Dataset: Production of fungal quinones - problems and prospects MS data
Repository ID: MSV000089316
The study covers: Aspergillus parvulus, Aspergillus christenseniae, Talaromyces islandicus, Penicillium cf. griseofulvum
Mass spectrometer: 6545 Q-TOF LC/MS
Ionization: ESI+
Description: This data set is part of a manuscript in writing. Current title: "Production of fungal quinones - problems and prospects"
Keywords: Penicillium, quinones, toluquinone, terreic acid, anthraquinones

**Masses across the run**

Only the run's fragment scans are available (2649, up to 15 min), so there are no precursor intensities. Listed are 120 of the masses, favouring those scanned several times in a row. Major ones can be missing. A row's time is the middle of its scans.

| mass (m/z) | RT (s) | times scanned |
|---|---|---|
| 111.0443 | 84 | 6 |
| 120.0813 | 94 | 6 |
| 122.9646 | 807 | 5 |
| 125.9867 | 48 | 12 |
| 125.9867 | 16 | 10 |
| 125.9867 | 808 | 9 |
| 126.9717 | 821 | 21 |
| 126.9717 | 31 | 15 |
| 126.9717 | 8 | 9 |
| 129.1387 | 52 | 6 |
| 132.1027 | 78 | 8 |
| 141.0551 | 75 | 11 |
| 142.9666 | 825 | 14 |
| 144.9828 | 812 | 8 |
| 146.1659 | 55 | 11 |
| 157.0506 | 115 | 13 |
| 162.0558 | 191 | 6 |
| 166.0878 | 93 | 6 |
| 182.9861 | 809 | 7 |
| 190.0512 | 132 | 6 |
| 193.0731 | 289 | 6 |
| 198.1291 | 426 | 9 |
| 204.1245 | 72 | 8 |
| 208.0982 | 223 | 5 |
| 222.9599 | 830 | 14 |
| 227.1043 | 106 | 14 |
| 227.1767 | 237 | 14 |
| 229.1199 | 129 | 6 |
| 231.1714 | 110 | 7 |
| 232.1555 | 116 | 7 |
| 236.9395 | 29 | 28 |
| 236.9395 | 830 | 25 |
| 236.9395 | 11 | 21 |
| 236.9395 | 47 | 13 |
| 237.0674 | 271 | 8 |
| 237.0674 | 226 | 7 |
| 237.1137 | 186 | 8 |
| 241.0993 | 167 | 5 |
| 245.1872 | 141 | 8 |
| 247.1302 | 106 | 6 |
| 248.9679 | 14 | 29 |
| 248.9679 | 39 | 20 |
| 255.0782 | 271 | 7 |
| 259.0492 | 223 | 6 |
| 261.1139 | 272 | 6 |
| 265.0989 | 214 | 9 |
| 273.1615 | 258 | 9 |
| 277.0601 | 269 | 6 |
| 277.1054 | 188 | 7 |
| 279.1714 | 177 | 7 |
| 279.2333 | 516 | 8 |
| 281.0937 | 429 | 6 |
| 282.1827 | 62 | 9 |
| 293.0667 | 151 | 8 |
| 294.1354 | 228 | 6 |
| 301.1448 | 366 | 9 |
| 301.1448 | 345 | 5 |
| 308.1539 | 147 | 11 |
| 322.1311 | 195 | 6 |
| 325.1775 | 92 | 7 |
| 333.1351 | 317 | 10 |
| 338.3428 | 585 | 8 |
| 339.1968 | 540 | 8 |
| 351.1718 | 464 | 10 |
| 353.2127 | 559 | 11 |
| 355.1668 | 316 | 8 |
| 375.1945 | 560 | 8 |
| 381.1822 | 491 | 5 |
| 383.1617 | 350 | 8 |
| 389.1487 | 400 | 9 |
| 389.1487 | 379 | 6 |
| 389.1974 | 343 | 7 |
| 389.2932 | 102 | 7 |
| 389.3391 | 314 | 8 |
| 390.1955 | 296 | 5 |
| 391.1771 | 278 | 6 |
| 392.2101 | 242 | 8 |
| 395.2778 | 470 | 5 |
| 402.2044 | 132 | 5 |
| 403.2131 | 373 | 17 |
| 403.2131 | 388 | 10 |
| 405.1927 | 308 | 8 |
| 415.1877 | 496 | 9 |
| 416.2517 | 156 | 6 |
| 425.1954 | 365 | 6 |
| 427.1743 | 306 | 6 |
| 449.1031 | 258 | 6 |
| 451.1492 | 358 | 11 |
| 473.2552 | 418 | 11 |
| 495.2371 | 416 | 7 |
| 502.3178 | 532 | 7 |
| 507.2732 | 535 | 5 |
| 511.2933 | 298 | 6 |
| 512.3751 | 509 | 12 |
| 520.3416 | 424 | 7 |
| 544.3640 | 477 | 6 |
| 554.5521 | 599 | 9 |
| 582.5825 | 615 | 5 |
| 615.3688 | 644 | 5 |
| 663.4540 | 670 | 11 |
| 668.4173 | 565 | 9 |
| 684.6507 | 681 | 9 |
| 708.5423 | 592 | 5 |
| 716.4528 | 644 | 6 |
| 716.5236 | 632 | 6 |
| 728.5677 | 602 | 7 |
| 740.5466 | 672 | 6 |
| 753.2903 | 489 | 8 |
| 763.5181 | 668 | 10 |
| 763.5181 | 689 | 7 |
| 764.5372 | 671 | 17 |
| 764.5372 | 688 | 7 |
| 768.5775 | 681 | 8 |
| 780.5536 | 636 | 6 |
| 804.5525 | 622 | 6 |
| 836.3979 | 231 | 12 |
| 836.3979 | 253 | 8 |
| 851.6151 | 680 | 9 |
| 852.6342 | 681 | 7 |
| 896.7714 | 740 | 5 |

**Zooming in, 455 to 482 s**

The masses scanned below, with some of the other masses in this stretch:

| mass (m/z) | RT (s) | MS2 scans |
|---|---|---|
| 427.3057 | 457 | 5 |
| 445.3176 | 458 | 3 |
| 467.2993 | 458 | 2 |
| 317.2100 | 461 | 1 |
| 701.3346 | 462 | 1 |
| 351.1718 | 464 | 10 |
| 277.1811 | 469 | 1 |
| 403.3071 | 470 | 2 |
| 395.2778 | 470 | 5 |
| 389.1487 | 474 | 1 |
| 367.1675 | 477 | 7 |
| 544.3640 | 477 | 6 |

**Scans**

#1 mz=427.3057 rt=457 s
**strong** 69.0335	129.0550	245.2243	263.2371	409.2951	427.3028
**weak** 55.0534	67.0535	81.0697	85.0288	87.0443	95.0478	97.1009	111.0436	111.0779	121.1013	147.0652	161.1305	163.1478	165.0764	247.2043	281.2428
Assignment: Composition C24H43O6+; not identified further. Confidence 0.99.
Fragment ions:
  67.0535 C5H7+
  69.0335 C4H5O+
  81.0697 C6H9+
  87.0443 C4H7O2+
  97.1009 C7H13+
  121.1013 C9H13+
  129.0550 C6H9O3+
  147.0652 C6H11O4+
  163.1478 C12H19+
  165.0764 C6H13O5+
  245.2243 C18H29+
  247.2043 C17H27O+
  263.2371 C18H31O+
  409.2951 C24H41O5+
  427.3028 precursor

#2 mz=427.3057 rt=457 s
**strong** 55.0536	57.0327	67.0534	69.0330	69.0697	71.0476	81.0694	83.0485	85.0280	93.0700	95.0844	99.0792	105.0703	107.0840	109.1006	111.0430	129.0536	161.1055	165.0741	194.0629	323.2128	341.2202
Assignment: Composition C24H43O6+; not identified further. Confidence 0.93.
Fragment ions:
  55.0536 C4H7+
  57.0327 C3H5O+
  67.0534 C5H7+
  69.0330 C4H5O+
  69.0697 C5H9+
  81.0694 C6H9+
  83.0485 C5H7O+
  85.0280 C4H5O2+
  93.0700 C7H9+
  95.0844 C7H11+
  99.0792 C6H11O+
  105.0703 C8H9+
  109.1006 C8H13+
  111.0430 C6H7O2+
  129.0536 C6H9O3+
Candidates for C24H42O6 [M+H]+, with the chance of each:
  CCCCCC=CCC=CCCCCCCCC(=O)OCC(O)C1OCC(O)C1O: 0.13
  CCCCCC=CCC=CCCCCCCCC(=O)OC(CO)C1OCC(O)C1O: 0.04
  not listed: 0.83

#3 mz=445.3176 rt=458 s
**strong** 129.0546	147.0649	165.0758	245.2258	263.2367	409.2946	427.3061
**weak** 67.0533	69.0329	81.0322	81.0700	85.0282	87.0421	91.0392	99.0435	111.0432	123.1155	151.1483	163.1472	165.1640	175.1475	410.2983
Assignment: Ion C24H45O7+, likely [M+H]+ of C24H44O7; structure open. Confidence 0.87.
Fragment ions:
  69.0329 C4H5O+
  129.0546 C6H9O3+
  147.0649 C6H11O4+
  165.0758 C6H13O5+
  263.2367 C18H31O+
  409.2946 C24H41O5+
  427.3061 C24H43O6+

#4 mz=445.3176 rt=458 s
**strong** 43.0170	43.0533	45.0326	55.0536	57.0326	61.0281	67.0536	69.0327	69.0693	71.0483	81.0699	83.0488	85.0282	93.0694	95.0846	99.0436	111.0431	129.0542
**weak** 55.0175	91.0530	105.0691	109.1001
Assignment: Tentatively the lipid FA 18:2 ester of mannitol (C24H44O7, [M+H]+). Confidence 0.51.
Fragment ions:
  43.0170 C2H3O+
  43.0533 C3H7+
  45.0326 C2H5O+
  55.0175 C3H3O+
  55.0536 C4H7+
  57.0326 C3H5O+
  61.0281 C2H5O2+
  67.0536 C5H7+
  69.0327 C4H5O+
  69.0693 C5H9+
  71.0483 C4H7O+
  81.0699 C6H9+
  83.0488 C5H7O+
  85.0282 C4H5O2+
  91.0530 C7H7+
  93.0694 C7H9+
  95.0846 C7H11+
  99.0436 C5H7O2+
  105.0691 C8H9+
  109.1001 C8H13+
  111.0431 C6H7O2+
  129.0542 C6H9O3+

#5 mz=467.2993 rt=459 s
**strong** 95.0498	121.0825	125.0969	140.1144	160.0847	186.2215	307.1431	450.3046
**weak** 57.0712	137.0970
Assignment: Comes out with scan 4, and together they fit one molecule, C24H44O7, as [M+H]+ there and [M+Na]+ here. That would make the ion C24H44NaO7+.

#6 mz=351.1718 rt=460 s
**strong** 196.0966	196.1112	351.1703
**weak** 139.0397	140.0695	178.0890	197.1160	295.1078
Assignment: Ion C21H23N2O3+, likely [M+H]+ of C21H22N2O3; structure open. Confidence 0.72.
Fragment ions:
  196.0966 C10H14NO3+
  196.1112 C14H14N+
  295.1078 C17H15N2O3+
  351.1703 precursor

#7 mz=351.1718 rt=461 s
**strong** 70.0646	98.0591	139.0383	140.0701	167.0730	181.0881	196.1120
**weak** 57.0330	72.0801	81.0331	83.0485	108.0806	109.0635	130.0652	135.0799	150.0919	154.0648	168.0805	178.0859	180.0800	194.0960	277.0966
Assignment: Ion C21H23N2O3+, likely [M+H]+ of C21H22N2O3; structure open. Confidence 0.93.
Fragment ions:
  57.0330 C3H5O+
  70.0646 C4H8N+
  72.0801 C4H10N+
  98.0591 C5H8NO+
  139.0383 C7H7O3+
  140.0701 C7H10NO2+
  154.0648 C11H8N+
  167.0730 C12H9N+•
  168.0805 C12H10N+
  178.0859 C10H12NO2+
  180.0800 C13H10N+
  181.0881 C13H11N+•
  194.0960 C14H12N+
  196.1120 C14H14N+
  277.0966 C17H13N2O2+

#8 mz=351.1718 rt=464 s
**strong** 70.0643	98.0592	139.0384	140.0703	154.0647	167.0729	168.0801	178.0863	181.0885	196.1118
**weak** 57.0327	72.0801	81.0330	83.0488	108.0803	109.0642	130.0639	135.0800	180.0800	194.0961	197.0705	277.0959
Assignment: Ion C21H23N2O3+, likely [M+H]+ of C21H22N2O3; structure open. Confidence 0.93.
Fragment ions:
  57.0327 C3H5O+
  70.0643 C4H8N+
  83.0488 C5H7O+
  98.0592 C5H8NO+
  108.0803 C7H10N+
  135.0800 C9H11O+
  139.0384 C7H7O3+
  140.0703 C7H10NO2+
  154.0647 C11H8N+
  167.0729 C12H9N+•
  168.0801 C12H10N+
  178.0863 C10H12NO2+
  180.0800 C13H10N+
  181.0885 C13H11N+•
  194.0961 C14H12N+
  196.1118 C14H14N+

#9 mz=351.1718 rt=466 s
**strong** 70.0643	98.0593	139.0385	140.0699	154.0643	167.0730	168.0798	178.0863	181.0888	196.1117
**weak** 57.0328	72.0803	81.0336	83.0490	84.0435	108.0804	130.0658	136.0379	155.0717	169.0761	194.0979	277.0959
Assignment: Ion C21H23N2O3+, likely [M+H]+ of C21H22N2O3; structure open. Confidence 0.93.
Fragment ions:
  57.0328 C3H5O+
  70.0643 C4H8N+
  72.0803 C4H10N+
  81.0336 C5H5O+
  98.0593 C5H8NO+
  108.0804 C7H10N+
  136.0379 C7H6NO2+
  139.0385 C7H7O3+
  140.0699 C7H10NO2+
  154.0643 C11H8N+
  167.0730 C12H9N+•
  168.0798 C12H10N+
  178.0863 C10H12NO2+
  181.0888 C13H11N+•
  196.1117 C14H14N+
  277.0959 C17H13N2O2+

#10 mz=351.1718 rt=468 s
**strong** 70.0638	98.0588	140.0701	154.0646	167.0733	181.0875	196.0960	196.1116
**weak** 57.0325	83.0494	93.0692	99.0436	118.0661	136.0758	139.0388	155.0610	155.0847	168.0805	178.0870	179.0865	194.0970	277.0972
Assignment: Ion C21H23N2O3+, likely [M+H]+ of C21H22N2O3; structure open. Confidence 0.91.
Fragment ions:
  57.0325 C3H5O+
  93.0692 C7H9+
  98.0588 C5H8NO+
  99.0436 C5H7O2+
  139.0388 C7H7O3+
  140.0701 C7H10NO2+
  154.0646 C11H8N+
  167.0733 C12H9N+•
  168.0805 C12H10N+
  181.0875 C13H11N+•
  194.0970 C14H12N+
  196.0960 C10H14NO3+
  196.1116 C14H14N+
  277.0972 C17H13N2O2+

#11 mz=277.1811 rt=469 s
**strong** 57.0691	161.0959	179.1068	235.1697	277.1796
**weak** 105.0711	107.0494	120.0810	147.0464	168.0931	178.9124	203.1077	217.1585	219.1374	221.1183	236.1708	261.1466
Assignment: [M+H]+ of C17H24O3; a weak lead is (2,6-ditert-butyl-4-formylphenyl) acetate, CC(=O)Oc1c(C(C)(C)C)cc(C=O)cc1C(C)(C)C or something close to it. Confidence 0.50.
Fragment ions:
  57.0691 C4H9+
  161.0959 C11H13O+
  179.1068 C11H15O2+
  217.1585 C15H21O+
  219.1374 C14H19O2+
  235.1697 C15H23O2+
  277.1796 precursor
Candidates for C17H24O3 [M+H]+, with the chance of each:
  (2,6-ditert-butyl-4-formylphenyl) acetate, CC(=O)Oc1c(C(C)(C)C)cc(C=O)cc1C(C)(C)C: 0.38
  (2,4-ditert-butyl-6-formylphenyl) acetate, CC(=O)Oc1c(C=O)cc(C(C)(C)C)cc1C(C)(C)C: 0.05
  (3,6-ditert-butyl-2-formylphenyl) acetate, CC(=O)Oc1c(C(C)(C)C)ccc(C(C)(C)C)c1C=O: 0.03
  CC(=O)OC=C1C=C(C(C)(C)C)C(=O)C(C(C)(C)C)=C1: 0.03
  not listed: 0.51

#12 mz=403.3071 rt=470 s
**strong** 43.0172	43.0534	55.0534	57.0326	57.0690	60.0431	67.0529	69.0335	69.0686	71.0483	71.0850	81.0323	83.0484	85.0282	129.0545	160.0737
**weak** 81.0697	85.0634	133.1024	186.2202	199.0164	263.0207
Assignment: Ion C22H43O6+, likely [M+H]+ of C22H42O6; structure open. Confidence 0.95.
Fragment ions:
  43.0172 C2H3O+
  43.0534 C3H7+
  55.0534 C4H7+
  57.0326 C3H5O+
  57.0690 C4H9+
  67.0529 C5H7+
  69.0335 C4H5O+
  69.0686 C5H9+
  71.0483 C4H7O+
  71.0850 C5H11+
  81.0323 C5H5O+
  81.0697 C6H9+
  83.0484 C5H7O+
  85.0282 C4H5O2+
  129.0545 C6H9O3+
Candidates for C22H42O6 [M+H]+, with the chance of each:
  Span 40, CCCCCCCCCCCCCCCC(=O)OCC(O)C1OCC(O)C1O: 0.20
  CCCCCCCCCCCCCCCC(=O)OC1COC(CO)C(O)C1O: 0.03
  not listed: 0.77

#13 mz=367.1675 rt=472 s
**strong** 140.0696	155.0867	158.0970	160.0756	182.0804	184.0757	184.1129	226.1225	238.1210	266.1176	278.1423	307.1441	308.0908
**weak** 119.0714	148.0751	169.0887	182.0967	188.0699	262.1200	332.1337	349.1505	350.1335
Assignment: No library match. No formula scored well. Precursor loses C3H9N to 308.0908, C2H4O2 to 307.1441, C5H7NO3 to 238.1210. Low-mass fragments fit 158.0970 C11H12N+.

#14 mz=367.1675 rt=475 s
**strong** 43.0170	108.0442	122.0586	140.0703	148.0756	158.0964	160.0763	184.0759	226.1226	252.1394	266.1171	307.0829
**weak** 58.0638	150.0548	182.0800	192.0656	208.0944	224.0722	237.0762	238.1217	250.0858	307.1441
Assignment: Best ion formula, uncertain: C21H23N2O4+. Confidence 0.55.
Fragment ions:
  43.0170 C2H3O+
  108.0442 C6H6NO+
  122.0586 C7H8NO+
  140.0703 C7H10NO2+
  148.0756 C9H10NO+
  150.0548 C8H8NO2+
  158.0964 C11H12N+
  160.0763 C10H10NO+
  182.0800 C9H12NO3+
  184.0759 C12H10NO+
  192.0656 C10H10NO3+
  226.1226 C15H16NO+
  238.1217 C16H16NO+
  250.0858 C16H12NO2+
  266.1171 C17H16NO2+
  307.0829 C18H13NO4+•
  307.1441 C19H19N2O2+

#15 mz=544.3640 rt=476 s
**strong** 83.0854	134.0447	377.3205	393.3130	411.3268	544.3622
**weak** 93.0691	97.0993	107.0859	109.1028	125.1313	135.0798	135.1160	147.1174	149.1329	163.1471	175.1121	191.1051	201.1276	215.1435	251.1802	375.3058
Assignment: Best ion formula, uncertain: C32H50NO6+. Confidence 0.59.
Fragment ions:
  83.0854 C6H11+
  93.0691 C7H9+
  107.0859 C8H11+
  125.1313 C9H17+
  134.0447 C4H8NO4+
  135.0798 C9H11O+
  135.1160 C10H15+
  147.1174 C11H15+
  149.1329 C11H17+
  163.1471 C12H19+
  175.1121 C12H15O+
  191.1051 C12H15O2+
  215.1435 C15H19O+
  251.1802 C19H23+
  375.3058 C28H39+
  377.3205 C28H41+
  393.3130 C28H41O+
  411.3268 C28H43O2+
  544.3622 precursor

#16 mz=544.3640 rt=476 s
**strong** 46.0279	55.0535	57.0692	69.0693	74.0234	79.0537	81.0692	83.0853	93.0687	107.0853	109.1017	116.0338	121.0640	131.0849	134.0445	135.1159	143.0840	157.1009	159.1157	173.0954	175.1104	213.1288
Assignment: Ion C32H50NO6+, likely [M+H]+ of C32H49NO6; structure open. Confidence 0.85.
Fragment ions:
  46.0279 CH4NO+
  55.0535 C4H7+
  57.0692 C4H9+
  69.0693 C5H9+
  74.0234 C2H4NO2+
  79.0537 C6H7+
  81.0692 C6H9+
  83.0853 C6H11+
  93.0687 C7H9+
  107.0853 C8H11+
  109.1017 C8H13+
  116.0338 C4H6NO3+
  121.0640 C8H9O+
  131.0849 C10H11+
  134.0445 C4H8NO4+
  135.1159 C10H15+
  157.1009 C12H13+
  159.1157 C12H15+
  173.0954 C12H13O+
  175.1104 C12H15O+

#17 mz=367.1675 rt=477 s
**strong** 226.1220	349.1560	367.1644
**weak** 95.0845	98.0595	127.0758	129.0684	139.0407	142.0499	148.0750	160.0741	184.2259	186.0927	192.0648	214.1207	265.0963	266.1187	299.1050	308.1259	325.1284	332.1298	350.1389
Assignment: Ion C21H23N2O4+, likely [M+H]+ of C21H22N2O4; structure open. Confidence 0.95.
Fragment ions:
  95.0845 C7H11+
  98.0595 C5H8NO+
  127.0758 C7H11O2+
  142.0499 C6H8NO3+
  148.0750 C9H10NO+
  192.0648 C10H10NO3+
  214.1207 C14H16NO+
  226.1220 C15H16NO+
  265.0963 C16H13N2O2+
  308.1259 C19H18NO3+
  325.1284 C19H19NO4+•
  349.1560 C21H21N2O3+
  350.1389 C21H20NO4+
  367.1644 precursor
Candidates for C21H22N2O4 [M+H]+, with the chance of each:
  Speradine a, CC(=O)C1=C(O)C2C3C4C(=O)N(C)c5cccc(c54)CC3C(C)(C)N2C1=O: 0.40
  not listed: 0.60

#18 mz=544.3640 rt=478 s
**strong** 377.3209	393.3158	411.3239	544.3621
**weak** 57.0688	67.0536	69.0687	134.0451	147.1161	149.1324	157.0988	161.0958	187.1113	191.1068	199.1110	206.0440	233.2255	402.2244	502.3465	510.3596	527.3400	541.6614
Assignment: Ion C32H50NO6+, likely [M+H]+ of C32H49NO6; structure open. A better scan would help confirm this. Confidence 0.83.
Fragment ions:
  57.0688 C4H9+
  67.0536 C5H7+
  69.0687 C5H9+
  134.0451 C4H8NO4+
  147.1161 C11H15+
  149.1324 C11H17+
  161.0958 C11H13O+
  187.1113 C13H15O+
  191.1068 C12H15O2+
  199.1110 C14H15O+
  206.0440 C10H8NO4+
  233.2255 C17H29+
  377.3209 C28H41+
  393.3158 C28H41O+
  402.2244 C23H32NO5+
  411.3239 C28H43O2+
  544.3621 precursor

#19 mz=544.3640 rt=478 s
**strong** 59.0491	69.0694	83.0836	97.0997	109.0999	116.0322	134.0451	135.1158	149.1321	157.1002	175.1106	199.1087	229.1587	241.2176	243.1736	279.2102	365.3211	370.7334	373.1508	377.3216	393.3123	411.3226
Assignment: Ion C32H50NO6+, likely [M+H]+ of C32H49NO6; structure open. A better scan would help confirm this. Confidence 0.84.
Fragment ions:
  59.0491 C3H7O+
  69.0694 C5H9+
  109.0999 C8H13+
  134.0451 C4H8NO4+
  135.1158 C10H15+
  149.1321 C11H17+
  157.1002 C12H13+
  175.1106 C12H15O+
  229.1587 C16H21O+
  243.1736 C17H23O+
  279.2102 C21H27+
  365.3211 C27H41+
  377.3216 C28H41+
  393.3123 C28H41O+
  411.3226 C28H43O2+

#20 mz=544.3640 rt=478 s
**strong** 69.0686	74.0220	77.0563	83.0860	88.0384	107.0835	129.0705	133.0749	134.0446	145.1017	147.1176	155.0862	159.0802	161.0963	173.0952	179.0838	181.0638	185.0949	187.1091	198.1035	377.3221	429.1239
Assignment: Ion C32H50NO6+, likely [M+H]+ of C32H49NO6; structure open. A better scan would help confirm this. Confidence 0.84.
Fragment ions:
  69.0686 C5H9+
  83.0860 C6H11+
  88.0384 C3H6NO2+
  129.0705 C10H9+
  134.0446 C4H8NO4+
  145.1017 C11H13+
  159.0802 C11H11O+
  161.0963 C11H13O+
  173.0952 C12H13O+
  181.0638 C13H9O+
  185.0949 C13H13O+
  198.1035 C14H14O+•

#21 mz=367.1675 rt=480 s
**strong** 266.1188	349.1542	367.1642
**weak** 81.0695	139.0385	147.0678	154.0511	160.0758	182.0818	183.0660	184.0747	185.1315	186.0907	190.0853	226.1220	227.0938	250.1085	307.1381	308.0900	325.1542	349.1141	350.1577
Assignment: Ion C21H23N2O4+, likely [M+H]+ of C21H22N2O4; structure open. Confidence 0.91.
Fragment ions:
  81.0695 C6H9+
  139.0385 C7H7O3+
  147.0678 C9H9NO+•
  154.0511 C10H6N2+•
  160.0758 C10H10NO+
  182.0818 C9H12NO3+
  184.0747 C12H10NO+
  185.1315 C14H17+
  186.0907 C12H12NO+
  190.0853 C11H12NO2+
  226.1220 C15H16NO+
  227.0938 C14H13NO2+•
  250.1085 C16H14N2O+•
  308.0900 C18H14NO4+
  325.1542 C19H21N2O3+
  349.1542 C21H21N2O3+
  367.1642 precursor
Candidates for C21H22N2O4 [M+H]+, with the chance of each:
  Speradine a, CC(=O)C1=C(O)C2C3C4C(=O)N(C)c5cccc(c54)CC3C(C)(C)N2C1=O: 0.45
  not listed: 0.55

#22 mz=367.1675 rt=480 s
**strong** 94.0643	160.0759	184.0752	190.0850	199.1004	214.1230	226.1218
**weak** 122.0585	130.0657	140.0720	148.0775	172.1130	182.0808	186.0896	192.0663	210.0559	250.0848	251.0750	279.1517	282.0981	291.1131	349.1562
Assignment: Ion C21H23N2O4+, likely [M+H]+ of C21H22N2O4; structure open. Confidence 0.94.
Fragment ions:
  94.0643 C6H8N+
  130.0657 C9H8N+
  160.0759 C10H10NO+
  182.0808 C9H12NO3+
  184.0752 C12H10NO+
  186.0896 C12H12NO+
  190.0850 C11H12NO2+
  192.0663 C10H10NO3+
  214.1230 C14H16NO+
  226.1218 C15H16NO+
  250.0848 C16H12NO2+
  291.1131 C18H15N2O2+
  349.1562 C21H21N2O3+
Candidates for C21H22N2O4 [M+H]+, with the chance of each:
  Speradine a, CC(=O)C1=C(O)C2C3C4C(=O)N(C)c5cccc(c54)CC3C(C)(C)N2C1=O: 0.45
  CC(=O)C1=COCC2C1CC1N(C=O)C2CC12C(=O)N(C)c1ccccc12: 0.04
  not listed: 0.51

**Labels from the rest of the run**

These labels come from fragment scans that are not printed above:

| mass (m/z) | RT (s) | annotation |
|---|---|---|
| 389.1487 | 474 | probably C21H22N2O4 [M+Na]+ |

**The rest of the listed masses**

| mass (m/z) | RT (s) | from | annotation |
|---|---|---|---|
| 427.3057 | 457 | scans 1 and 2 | C24H43O6+ |
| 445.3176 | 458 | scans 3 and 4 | tentatively FA 18:2 ester of mannitol, C24H44O7 [M+H]+ |
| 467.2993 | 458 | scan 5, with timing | probably [M+Na]+ of the molecule that gives 445.3176 (tentatively FA 18:2 ester of mannitol) |
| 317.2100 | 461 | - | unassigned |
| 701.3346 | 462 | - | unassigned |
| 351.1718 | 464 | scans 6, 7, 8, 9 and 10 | probably C21H22N2O3 [M+H]+ |
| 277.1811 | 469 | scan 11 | tentatively (2,6-ditert-butyl-4-formylphenyl) acetate or an isomer, C17H24O3 [M+H]+, usually a lab contaminant |
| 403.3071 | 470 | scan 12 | probably C22H42O6 [M+H]+ |
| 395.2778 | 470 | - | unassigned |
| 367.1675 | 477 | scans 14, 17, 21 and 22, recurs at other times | probably C21H22N2O4 [M+H]+ (perhaps background, or a peak's tail) |
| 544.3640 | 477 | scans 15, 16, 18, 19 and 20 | probably C32H49NO6 [M+H]+ |

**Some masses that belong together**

- At 458 s, 2 masses probably come from one molecule, tentatively FA 18:2 ester of mannitol (C24H44O7): 445.3176 [M+H]+ and 467.2993 [M+Na]+.